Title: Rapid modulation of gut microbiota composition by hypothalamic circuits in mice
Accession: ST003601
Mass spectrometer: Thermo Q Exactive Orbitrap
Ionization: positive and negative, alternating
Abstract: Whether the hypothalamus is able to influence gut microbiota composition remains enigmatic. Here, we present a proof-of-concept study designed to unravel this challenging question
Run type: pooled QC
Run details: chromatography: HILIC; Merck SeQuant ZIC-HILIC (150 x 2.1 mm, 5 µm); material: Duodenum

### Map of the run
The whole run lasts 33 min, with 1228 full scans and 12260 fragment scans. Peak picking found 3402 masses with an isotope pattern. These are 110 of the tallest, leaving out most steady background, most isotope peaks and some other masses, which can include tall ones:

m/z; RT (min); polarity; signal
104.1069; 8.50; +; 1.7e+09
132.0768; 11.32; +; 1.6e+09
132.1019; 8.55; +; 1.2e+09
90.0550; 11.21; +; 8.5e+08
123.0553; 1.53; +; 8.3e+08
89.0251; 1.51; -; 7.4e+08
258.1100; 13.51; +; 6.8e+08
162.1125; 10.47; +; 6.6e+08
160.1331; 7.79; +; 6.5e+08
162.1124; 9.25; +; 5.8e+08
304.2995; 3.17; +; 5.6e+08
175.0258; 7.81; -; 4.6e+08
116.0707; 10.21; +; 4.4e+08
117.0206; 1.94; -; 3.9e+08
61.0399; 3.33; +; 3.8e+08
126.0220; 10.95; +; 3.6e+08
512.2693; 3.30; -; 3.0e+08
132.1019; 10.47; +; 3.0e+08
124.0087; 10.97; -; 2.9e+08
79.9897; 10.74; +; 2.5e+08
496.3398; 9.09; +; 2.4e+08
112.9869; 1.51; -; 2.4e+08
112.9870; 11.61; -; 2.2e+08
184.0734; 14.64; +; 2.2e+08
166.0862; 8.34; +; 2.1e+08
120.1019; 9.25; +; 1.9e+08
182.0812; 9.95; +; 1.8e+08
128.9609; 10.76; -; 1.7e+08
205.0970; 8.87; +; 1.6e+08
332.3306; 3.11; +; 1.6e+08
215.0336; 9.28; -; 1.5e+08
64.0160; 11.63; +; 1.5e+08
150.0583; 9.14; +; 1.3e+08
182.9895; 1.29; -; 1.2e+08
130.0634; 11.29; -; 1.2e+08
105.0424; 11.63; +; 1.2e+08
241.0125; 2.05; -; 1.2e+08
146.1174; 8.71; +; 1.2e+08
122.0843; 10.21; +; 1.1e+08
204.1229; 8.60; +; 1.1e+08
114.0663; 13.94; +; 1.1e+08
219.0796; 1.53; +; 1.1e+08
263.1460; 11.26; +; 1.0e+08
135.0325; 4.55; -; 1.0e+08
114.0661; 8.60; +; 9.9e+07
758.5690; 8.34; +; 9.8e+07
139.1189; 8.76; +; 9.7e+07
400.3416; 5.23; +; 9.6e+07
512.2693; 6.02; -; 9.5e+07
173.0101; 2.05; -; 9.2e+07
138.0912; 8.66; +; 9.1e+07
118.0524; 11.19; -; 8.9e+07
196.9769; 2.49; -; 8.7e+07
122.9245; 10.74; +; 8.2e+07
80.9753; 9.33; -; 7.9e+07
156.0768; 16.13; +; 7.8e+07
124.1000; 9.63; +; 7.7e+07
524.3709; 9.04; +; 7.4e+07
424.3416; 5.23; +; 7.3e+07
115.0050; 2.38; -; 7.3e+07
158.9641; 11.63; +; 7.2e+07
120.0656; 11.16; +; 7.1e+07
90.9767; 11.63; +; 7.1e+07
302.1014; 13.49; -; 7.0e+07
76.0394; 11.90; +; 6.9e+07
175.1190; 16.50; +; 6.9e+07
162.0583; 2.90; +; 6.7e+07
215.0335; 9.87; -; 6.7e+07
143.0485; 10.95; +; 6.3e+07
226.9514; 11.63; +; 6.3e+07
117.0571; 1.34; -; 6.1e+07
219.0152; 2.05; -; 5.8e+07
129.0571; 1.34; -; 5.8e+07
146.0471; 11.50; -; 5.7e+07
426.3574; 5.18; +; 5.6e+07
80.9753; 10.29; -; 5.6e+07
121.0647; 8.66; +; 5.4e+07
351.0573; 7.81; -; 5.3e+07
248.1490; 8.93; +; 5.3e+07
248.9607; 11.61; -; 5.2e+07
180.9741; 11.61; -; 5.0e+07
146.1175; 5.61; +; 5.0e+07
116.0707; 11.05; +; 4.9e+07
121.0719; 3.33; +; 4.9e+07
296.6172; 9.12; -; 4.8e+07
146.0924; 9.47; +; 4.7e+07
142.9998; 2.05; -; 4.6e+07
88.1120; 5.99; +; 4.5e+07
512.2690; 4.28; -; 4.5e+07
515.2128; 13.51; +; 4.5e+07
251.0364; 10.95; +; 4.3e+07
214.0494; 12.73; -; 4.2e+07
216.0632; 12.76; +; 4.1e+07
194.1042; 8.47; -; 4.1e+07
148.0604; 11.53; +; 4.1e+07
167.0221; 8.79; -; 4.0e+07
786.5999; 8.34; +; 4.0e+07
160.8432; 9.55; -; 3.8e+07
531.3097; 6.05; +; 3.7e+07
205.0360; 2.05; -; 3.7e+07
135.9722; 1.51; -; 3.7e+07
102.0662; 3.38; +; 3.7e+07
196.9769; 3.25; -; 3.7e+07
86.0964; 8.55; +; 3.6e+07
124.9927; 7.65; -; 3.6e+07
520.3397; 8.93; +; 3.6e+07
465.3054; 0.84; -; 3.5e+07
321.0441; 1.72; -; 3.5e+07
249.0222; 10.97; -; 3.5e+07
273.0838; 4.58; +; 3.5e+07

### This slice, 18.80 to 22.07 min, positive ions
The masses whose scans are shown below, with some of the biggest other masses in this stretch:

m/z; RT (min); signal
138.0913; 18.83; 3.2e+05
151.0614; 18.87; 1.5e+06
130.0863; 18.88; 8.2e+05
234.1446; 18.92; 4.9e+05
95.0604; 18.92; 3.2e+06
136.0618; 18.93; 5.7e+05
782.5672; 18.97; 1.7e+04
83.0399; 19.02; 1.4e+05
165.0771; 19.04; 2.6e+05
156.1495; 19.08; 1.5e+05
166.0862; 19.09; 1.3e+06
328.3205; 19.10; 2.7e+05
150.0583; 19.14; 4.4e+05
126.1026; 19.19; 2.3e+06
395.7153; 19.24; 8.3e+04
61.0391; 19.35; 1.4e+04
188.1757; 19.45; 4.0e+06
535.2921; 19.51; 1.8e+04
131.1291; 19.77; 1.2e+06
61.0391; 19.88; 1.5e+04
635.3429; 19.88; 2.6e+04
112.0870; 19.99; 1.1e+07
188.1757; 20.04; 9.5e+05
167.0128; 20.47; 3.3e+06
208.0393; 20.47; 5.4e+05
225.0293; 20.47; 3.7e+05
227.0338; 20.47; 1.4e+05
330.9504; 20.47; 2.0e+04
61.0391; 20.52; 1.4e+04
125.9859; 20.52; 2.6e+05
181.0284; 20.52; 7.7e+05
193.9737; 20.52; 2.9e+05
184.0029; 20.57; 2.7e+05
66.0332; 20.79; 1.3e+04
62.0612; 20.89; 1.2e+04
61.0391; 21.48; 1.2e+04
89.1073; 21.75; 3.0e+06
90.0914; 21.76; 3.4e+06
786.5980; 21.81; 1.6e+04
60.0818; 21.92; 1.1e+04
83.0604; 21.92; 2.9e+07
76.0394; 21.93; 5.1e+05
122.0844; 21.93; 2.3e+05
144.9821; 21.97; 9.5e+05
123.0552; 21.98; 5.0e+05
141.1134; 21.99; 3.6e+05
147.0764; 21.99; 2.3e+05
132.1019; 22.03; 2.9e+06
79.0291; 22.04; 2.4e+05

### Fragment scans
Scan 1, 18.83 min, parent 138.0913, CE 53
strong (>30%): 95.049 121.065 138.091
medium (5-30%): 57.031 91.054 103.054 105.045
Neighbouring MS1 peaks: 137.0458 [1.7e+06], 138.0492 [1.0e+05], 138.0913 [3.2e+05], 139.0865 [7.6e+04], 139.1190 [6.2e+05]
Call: Composition C8H12NO+; not identified further. Estimated probability 1.00. Likely class: Benzene and substituted derivatives.
Fragment ions:
- m/z 91.054 C7H7+ (loss of CH5NO)
- m/z 95.049 C6H7O+ (loss of C2H5N)
- m/z 103.054 C8H7+ (loss of H2O + NH3)
- m/z 121.065 C8H9O+ (loss of NH3)
- m/z 138.091 precursor

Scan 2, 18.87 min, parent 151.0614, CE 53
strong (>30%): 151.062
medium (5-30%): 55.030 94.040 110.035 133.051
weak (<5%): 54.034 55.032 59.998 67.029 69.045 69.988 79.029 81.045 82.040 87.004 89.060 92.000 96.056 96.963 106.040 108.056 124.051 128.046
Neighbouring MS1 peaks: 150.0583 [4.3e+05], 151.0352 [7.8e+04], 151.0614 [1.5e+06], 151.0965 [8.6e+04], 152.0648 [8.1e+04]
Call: Composition C6H7N4O+; not identified further. Estimated probability 1.00. Likely class: Imidazopyrimidines.
Fragment ions:
- m/z 54.034 C3H4N+ (loss of C3H3N3O)
- m/z 55.030 C2H3N2+ (loss of C4H4N2O)
- m/z 67.029 C3H3N2+ (loss of C3H4N2O)
- m/z 69.045 C3H5N2+ (loss of C3H2N2O)
- m/z 79.029 C4H3N2+ (loss of C2H4N2O)
- m/z 81.045 C4H5N2+ (loss of C2H2N2O)
- m/z 82.040 C3H4N3+ (loss of C3H3NO)
- m/z 94.040 C4H4N3+ (loss of C2H3NO)
- m/z 96.056 C4H6N3+ (loss of C2HNO)
- m/z 106.040 C5H4N3+ (loss of CH3NO)
- m/z 108.056 C5H6N3+ (loss of HNCO)
- m/z 110.035 C4H4N3O+ (loss of C2H3N)
- m/z 124.051 C5H6N3O+ (loss of HCN)
- m/z 133.051 C6H5N4+ (loss of H2O)
- m/z 151.062 precursor

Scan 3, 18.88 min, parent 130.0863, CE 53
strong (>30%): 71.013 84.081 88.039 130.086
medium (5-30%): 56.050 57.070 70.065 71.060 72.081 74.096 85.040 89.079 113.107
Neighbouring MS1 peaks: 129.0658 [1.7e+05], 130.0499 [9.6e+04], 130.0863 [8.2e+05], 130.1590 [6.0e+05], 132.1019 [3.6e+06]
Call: Ion C6H12NO2+, likely [M+H]+ of C6H11NO2; structure open. Estimated probability 0.98. Likely class: Carboxylic acids and derivatives.
Ranked candidates for C6H11NO2 [M+H]+:
- Pipecolic acid, O=C(O)C1CCCCN1: 0.33
- 2-iminohexanoic acid, CCCCC(=N)C(=O)O: 0.04
- not listed: 0.63
Fragment ions:
- m/z 56.050 C3H6N+ (loss of C3H6O2)
- m/z 57.070 C4H9+ (loss of C2H3NO2)
- m/z 70.065 C4H8N+ (loss of C2H4O2)
- m/z 71.013 C3H3O2+ (loss of C3H9N)
- m/z 72.081 C4H10N+ (loss of C2H2O2)
- m/z 74.096 C4H12N+ (loss of C2O2)
- m/z 84.081 C5H10N+ (loss of CH2O2)
- m/z 88.039 C3H6NO2+ (loss of C3H6)
- m/z 130.086 precursor

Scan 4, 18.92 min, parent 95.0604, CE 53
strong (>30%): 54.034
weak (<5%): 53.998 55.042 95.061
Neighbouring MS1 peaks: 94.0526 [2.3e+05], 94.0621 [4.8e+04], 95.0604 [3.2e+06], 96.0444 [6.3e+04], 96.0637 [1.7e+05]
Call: Composition C5H7N2+; not identified further. Estimated probability 1.00.
Fragment ions:
- m/z 54.034 C3H4N+ (loss of C2H3N)
- m/z 95.061 precursor

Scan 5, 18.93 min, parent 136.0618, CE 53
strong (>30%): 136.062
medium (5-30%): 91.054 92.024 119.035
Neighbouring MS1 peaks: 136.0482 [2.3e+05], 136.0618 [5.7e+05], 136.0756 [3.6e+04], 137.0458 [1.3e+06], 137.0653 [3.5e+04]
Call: Composition C5H6N5+; not identified further. Estimated probability 1.00.
Fragment ions:
- m/z 92.024 C4H2N3+ (loss of CH4N2)
- m/z 119.035 C5H3N4+ (loss of NH3)
- m/z 136.062 precursor

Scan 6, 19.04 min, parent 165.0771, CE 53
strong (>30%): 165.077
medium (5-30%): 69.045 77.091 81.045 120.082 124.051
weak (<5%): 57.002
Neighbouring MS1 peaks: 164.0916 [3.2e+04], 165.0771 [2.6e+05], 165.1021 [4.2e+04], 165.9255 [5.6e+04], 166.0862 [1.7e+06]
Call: Composition C7H9N4O+; not identified further. Estimated probability 0.95.
Fragment ions:
- m/z 69.045 C3H5N2+ (loss of C4H4N2O)
- m/z 81.045 C4H5N2+ (loss of C3H4N2O)
- m/z 124.051 C5H6N3O+ (loss of C2H3N)
- m/z 165.077 precursor

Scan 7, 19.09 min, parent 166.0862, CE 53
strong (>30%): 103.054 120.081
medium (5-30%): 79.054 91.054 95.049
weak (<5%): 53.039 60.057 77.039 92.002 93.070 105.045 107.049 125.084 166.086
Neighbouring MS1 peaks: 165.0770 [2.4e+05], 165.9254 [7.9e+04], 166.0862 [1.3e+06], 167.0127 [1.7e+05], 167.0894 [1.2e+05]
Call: Phenylalanine, C9H11NO2, [M+H]+, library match (level 2). SMILES c1ccccc1CC(N)C(=O)O.
Fragment ions:
- m/z 53.039 C4H5+
- m/z 79.054 C6H7+ from *c1ccccc1
- m/z 91.054 C7H7+ benzyl/tropylium
- m/z 93.070 C7H9+ from *Cc1ccccc1
- m/z 95.049 C6H7O+ (loss of C3H5NO)
- m/z 103.054 C8H7+ (loss of CH5NO2)
- m/z 107.049 C7H7O+ (loss of C2H5NO)
- m/z 120.081 C8H10N+ phenylalanine immonium
- m/z 166.086 precursor

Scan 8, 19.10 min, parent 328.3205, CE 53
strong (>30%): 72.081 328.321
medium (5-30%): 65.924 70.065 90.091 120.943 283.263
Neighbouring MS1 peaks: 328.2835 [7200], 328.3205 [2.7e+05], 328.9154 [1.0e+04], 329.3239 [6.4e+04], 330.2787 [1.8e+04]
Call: Ion C20H42NO2+, likely [M+H]+ of C20H41NO2; structure open. Estimated probability 0.97.
Ranked candidates for C20H41NO2 [M+H]+:
- 2-(dimethylamino)ethyl hexadecanoate, CCCCCCCCCCCCCCCC(=O)OCCN(C)C: 0.16
- 1-(dimethylamino)ethyl hexadecanoate, CCCCCCCCCCCCCCCC(=O)OC(C)N(C)C: 0.09
- not listed: 0.75
Fragment ions:
- m/z 70.065 C4H8N+
- m/z 72.081 C4H10N+
- m/z 90.091 C4H12NO+
- m/z 283.263 C18H35O2+ (loss of C2H7N)
- m/z 328.321 precursor

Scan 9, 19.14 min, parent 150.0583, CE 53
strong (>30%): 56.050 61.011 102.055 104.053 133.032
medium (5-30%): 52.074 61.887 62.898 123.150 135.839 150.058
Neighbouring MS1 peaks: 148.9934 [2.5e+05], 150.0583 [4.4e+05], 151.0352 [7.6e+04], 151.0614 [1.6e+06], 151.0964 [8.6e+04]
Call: Level 2: Methionine | C5H11NO2S | [M+H]+ | CSCCC(N)C(=O)O.
Fragment ions:
- m/z 56.050 C3H6N+ (loss of C2H6O2S)
- m/z 61.011 C2H5S+ (loss of C3H7NO2)
- m/z 102.055 C4H8NO2+ (loss of CH4S)
- m/z 104.053 C4H10NS+ (loss of CH2O2)
- m/z 133.032 C5H9O2S+ (loss of NH3)
- m/z 150.058 precursor

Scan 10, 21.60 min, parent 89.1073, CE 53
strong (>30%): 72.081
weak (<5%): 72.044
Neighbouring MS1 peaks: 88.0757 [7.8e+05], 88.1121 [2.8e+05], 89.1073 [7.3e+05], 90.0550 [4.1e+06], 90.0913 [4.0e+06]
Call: C4H12N2, seen as [M+H]+; assigned to Putrescine, NCCCCN. Estimated probability 0.91. Likely class: Organonitrogen compounds.
Ranked candidates for C4H12N2 [M+H]+:
- Putrescine, NCCCCN: 0.91
- not listed: 0.09
Fragment ions:
- m/z 72.081 C4H10N+ (loss of NH3)

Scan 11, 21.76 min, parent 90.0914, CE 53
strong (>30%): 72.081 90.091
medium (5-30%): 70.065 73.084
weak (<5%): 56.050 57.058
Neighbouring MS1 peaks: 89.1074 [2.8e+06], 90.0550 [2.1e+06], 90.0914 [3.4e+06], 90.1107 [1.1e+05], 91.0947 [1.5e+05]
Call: Composition C4H12NO+; not identified further. Estimated probability 1.00.
Fragment ions:
- m/z 72.081 C4H10N+ (loss of H2O)
- m/z 90.091 precursor

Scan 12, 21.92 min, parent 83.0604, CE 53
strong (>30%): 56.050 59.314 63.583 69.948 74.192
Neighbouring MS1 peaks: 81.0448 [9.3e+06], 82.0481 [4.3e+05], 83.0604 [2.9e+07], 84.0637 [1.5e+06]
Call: Composition C4H7N2+; not identified further. A better scan would help confirm this. Some main peaks are unassigned, so the spectrum may be mixed.

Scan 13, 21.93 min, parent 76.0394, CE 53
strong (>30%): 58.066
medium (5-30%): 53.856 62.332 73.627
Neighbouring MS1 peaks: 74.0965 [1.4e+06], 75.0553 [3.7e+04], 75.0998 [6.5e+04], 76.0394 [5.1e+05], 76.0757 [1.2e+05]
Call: Composition C2H6NO2+; not identified further. A better scan would help confirm this. Some main peaks are unassigned, so the spectrum may be mixed.

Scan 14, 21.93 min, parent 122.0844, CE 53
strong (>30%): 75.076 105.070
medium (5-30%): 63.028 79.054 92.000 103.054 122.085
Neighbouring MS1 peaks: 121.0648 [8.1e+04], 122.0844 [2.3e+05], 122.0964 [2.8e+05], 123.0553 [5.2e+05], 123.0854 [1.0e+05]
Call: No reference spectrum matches. No formula scored well. Low-mass fragments fit 79.054 C6H7+. The spectrum may be mixed.

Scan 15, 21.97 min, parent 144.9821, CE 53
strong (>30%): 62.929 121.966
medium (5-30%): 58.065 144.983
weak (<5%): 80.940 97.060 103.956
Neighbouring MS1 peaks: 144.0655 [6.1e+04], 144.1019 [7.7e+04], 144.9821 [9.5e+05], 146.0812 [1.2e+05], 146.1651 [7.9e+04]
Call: Reads as inorganic or metal-containing ion. Estimated probability 0.80.

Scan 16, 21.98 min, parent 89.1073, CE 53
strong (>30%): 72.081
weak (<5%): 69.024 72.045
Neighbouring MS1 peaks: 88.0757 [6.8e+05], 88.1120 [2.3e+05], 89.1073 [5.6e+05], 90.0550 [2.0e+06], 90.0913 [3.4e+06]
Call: Ion C4H13N2+, likely [M+H]+ of C4H12N2; structure open. Estimated probability 0.86. Likely class: Organonitrogen compounds.
Ranked candidates for C4H12N2 [M+H]+:
- Putrescine, NCCCCN: 0.16
- 1,1-Dimethylethylenediamine, CN(C)CCN: 0.06
- 3-aminopropyl(methanidyl)azanium, [CH2-][NH2+]CCCN: 0.04
- N-Ethylethylenediamine, CCNCCN: 0.04
- not listed: 0.70
Fragment ions:
- m/z 72.081 C4H10N+ (loss of NH3)

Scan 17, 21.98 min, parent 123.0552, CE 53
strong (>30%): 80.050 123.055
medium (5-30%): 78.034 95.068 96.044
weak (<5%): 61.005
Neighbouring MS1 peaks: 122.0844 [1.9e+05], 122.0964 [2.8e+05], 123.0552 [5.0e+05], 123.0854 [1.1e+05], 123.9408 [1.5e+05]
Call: Tentatively Isonicotinamide, NC(=O)c1ccncc1 or a related isomer (C6H6N2O, [M+H]+). Estimated probability 0.52.
Fragment ions:
- m/z 78.034 C5H4N+ (loss of CH3NO)
- m/z 80.050 C5H6N+ (loss of HNCO)
- m/z 96.044 C5H6NO+ (loss of HCN)
- m/z 123.055 precursor

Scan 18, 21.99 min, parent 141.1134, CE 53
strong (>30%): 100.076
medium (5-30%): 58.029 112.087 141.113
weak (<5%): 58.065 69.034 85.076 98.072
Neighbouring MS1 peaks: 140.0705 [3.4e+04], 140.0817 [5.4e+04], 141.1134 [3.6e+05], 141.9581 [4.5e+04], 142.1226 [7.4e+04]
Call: Composition C6H13N4+; not identified further.

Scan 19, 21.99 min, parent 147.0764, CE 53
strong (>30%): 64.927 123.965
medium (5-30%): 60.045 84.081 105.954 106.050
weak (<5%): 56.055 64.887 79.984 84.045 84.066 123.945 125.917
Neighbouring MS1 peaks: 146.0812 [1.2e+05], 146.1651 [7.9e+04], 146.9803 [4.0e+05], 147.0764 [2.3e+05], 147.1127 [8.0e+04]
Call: Composition C5H11N2O3+; not identified further. Some main peaks are unassigned, so the spectrum may be mixed. The spectrum may be mixed.

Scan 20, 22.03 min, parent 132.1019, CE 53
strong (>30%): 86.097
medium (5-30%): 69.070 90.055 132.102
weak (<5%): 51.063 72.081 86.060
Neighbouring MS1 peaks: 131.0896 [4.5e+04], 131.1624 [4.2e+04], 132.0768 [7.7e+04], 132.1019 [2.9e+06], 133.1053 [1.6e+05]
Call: Tentatively Leucine, CC(C)CC(N)C(=O)O or a related isomer (C6H13NO2, [M+H]+). Estimated probability 0.55.
Fragment ions:
- m/z 69.070 C5H9+ (loss of CH5NO2)
- m/z 86.060 C4H8NO+ (loss of C2H6O)
- m/z 86.097 C5H12N+ (loss of CH2O2)
- m/z 90.055 C3H8NO2+ (loss of C3H6)
- m/z 132.102 precursor

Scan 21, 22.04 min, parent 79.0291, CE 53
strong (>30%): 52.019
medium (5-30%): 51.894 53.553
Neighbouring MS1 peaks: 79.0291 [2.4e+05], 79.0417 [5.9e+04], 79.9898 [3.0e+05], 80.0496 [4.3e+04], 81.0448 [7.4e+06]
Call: Ion C4H3N2+, likely [M+H]+ of C4H2N2; structure open. A better scan would help confirm this. Estimated probability 0.78.
Fragment ions:
- m/z 52.019 C3H2N+ (loss of HCN)

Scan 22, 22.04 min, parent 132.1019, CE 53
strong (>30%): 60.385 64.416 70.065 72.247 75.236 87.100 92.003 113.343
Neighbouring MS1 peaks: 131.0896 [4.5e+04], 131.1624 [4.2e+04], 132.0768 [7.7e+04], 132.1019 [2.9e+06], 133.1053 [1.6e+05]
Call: Ion C6H14NO2+, likely [M+H]+ of C6H13NO2; structure open. Some main peaks are unassigned, so the spectrum may be mixed.

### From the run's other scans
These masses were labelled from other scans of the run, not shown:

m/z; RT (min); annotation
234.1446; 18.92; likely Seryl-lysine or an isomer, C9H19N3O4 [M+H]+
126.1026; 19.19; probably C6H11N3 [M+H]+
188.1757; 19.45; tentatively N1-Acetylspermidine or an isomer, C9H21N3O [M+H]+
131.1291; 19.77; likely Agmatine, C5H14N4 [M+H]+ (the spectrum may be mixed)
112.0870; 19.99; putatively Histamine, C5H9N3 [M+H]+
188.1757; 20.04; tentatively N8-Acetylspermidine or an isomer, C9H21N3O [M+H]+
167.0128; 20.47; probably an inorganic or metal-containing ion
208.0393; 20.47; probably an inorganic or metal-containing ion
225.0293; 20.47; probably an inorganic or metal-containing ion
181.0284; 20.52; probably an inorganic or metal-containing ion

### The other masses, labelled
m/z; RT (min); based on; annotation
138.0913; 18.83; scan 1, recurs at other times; C8H12NO+ (perhaps background, or a peak's tail)
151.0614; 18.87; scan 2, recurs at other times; C6H7N4O+ (perhaps background, or a peak's tail)
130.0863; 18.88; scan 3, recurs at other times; probably C6H11NO2 [M+H]+ (perhaps background, or a peak's tail)
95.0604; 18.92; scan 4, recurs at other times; C5H7N2+ (perhaps background, or a peak's tail)
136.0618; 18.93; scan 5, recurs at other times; C5H6N5+ (perhaps background, or a peak's tail)
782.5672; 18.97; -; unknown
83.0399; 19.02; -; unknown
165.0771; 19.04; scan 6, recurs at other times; C7H9N4O+ (perhaps background, or a peak's tail)
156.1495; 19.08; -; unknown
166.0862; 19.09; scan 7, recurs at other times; putatively Phenylalanine, C9H11NO2 [M+H]+ (perhaps background, or a peak's tail)
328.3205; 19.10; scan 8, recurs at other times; probably C20H41NO2 [M+H]+ (perhaps background, or a peak's tail)
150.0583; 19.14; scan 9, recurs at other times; putatively Methionine, C5H11NO2S [M+H]+ (perhaps background, or a peak's tail)
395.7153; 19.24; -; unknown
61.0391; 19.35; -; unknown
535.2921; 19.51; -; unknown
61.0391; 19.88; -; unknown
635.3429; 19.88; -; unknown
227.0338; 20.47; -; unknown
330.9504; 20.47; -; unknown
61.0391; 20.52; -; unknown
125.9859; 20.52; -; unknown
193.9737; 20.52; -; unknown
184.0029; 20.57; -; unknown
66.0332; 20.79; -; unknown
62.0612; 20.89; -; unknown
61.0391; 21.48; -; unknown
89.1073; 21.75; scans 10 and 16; Putrescine, C4H12N2 [M+H]+
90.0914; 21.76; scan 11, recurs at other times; C4H12NO+ (perhaps background, or a peak's tail)
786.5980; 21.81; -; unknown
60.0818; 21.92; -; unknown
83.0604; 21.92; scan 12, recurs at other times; probably C4H7N2+ (the spectrum may be mixed) (perhaps background, or a peak's tail)
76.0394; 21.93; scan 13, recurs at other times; probably C2H6NO2+ (the spectrum may be mixed) (perhaps background, or a peak's tail)
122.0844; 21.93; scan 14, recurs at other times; unknown (perhaps background, or a peak's tail)
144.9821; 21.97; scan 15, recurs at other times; probably an inorganic or metal-containing ion (perhaps background, or a peak's tail)
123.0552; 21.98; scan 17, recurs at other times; tentatively Isonicotinamide or an isomer, C6H6N2O [M+H]+ (perhaps background, or a peak's tail)
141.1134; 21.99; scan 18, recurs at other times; probably C6H13N4+ (perhaps background, or a peak's tail)
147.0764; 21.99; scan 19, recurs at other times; probably C5H11N2O3+ (the spectrum may be mixed) (perhaps background, or a peak's tail)
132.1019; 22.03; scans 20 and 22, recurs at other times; tentatively Leucine or an isomer, C6H13NO2 [M+H]+ (perhaps background, or a peak's tail)
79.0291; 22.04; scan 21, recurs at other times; probably C4H2N2 [M+H]+ (perhaps background, or a peak's tail)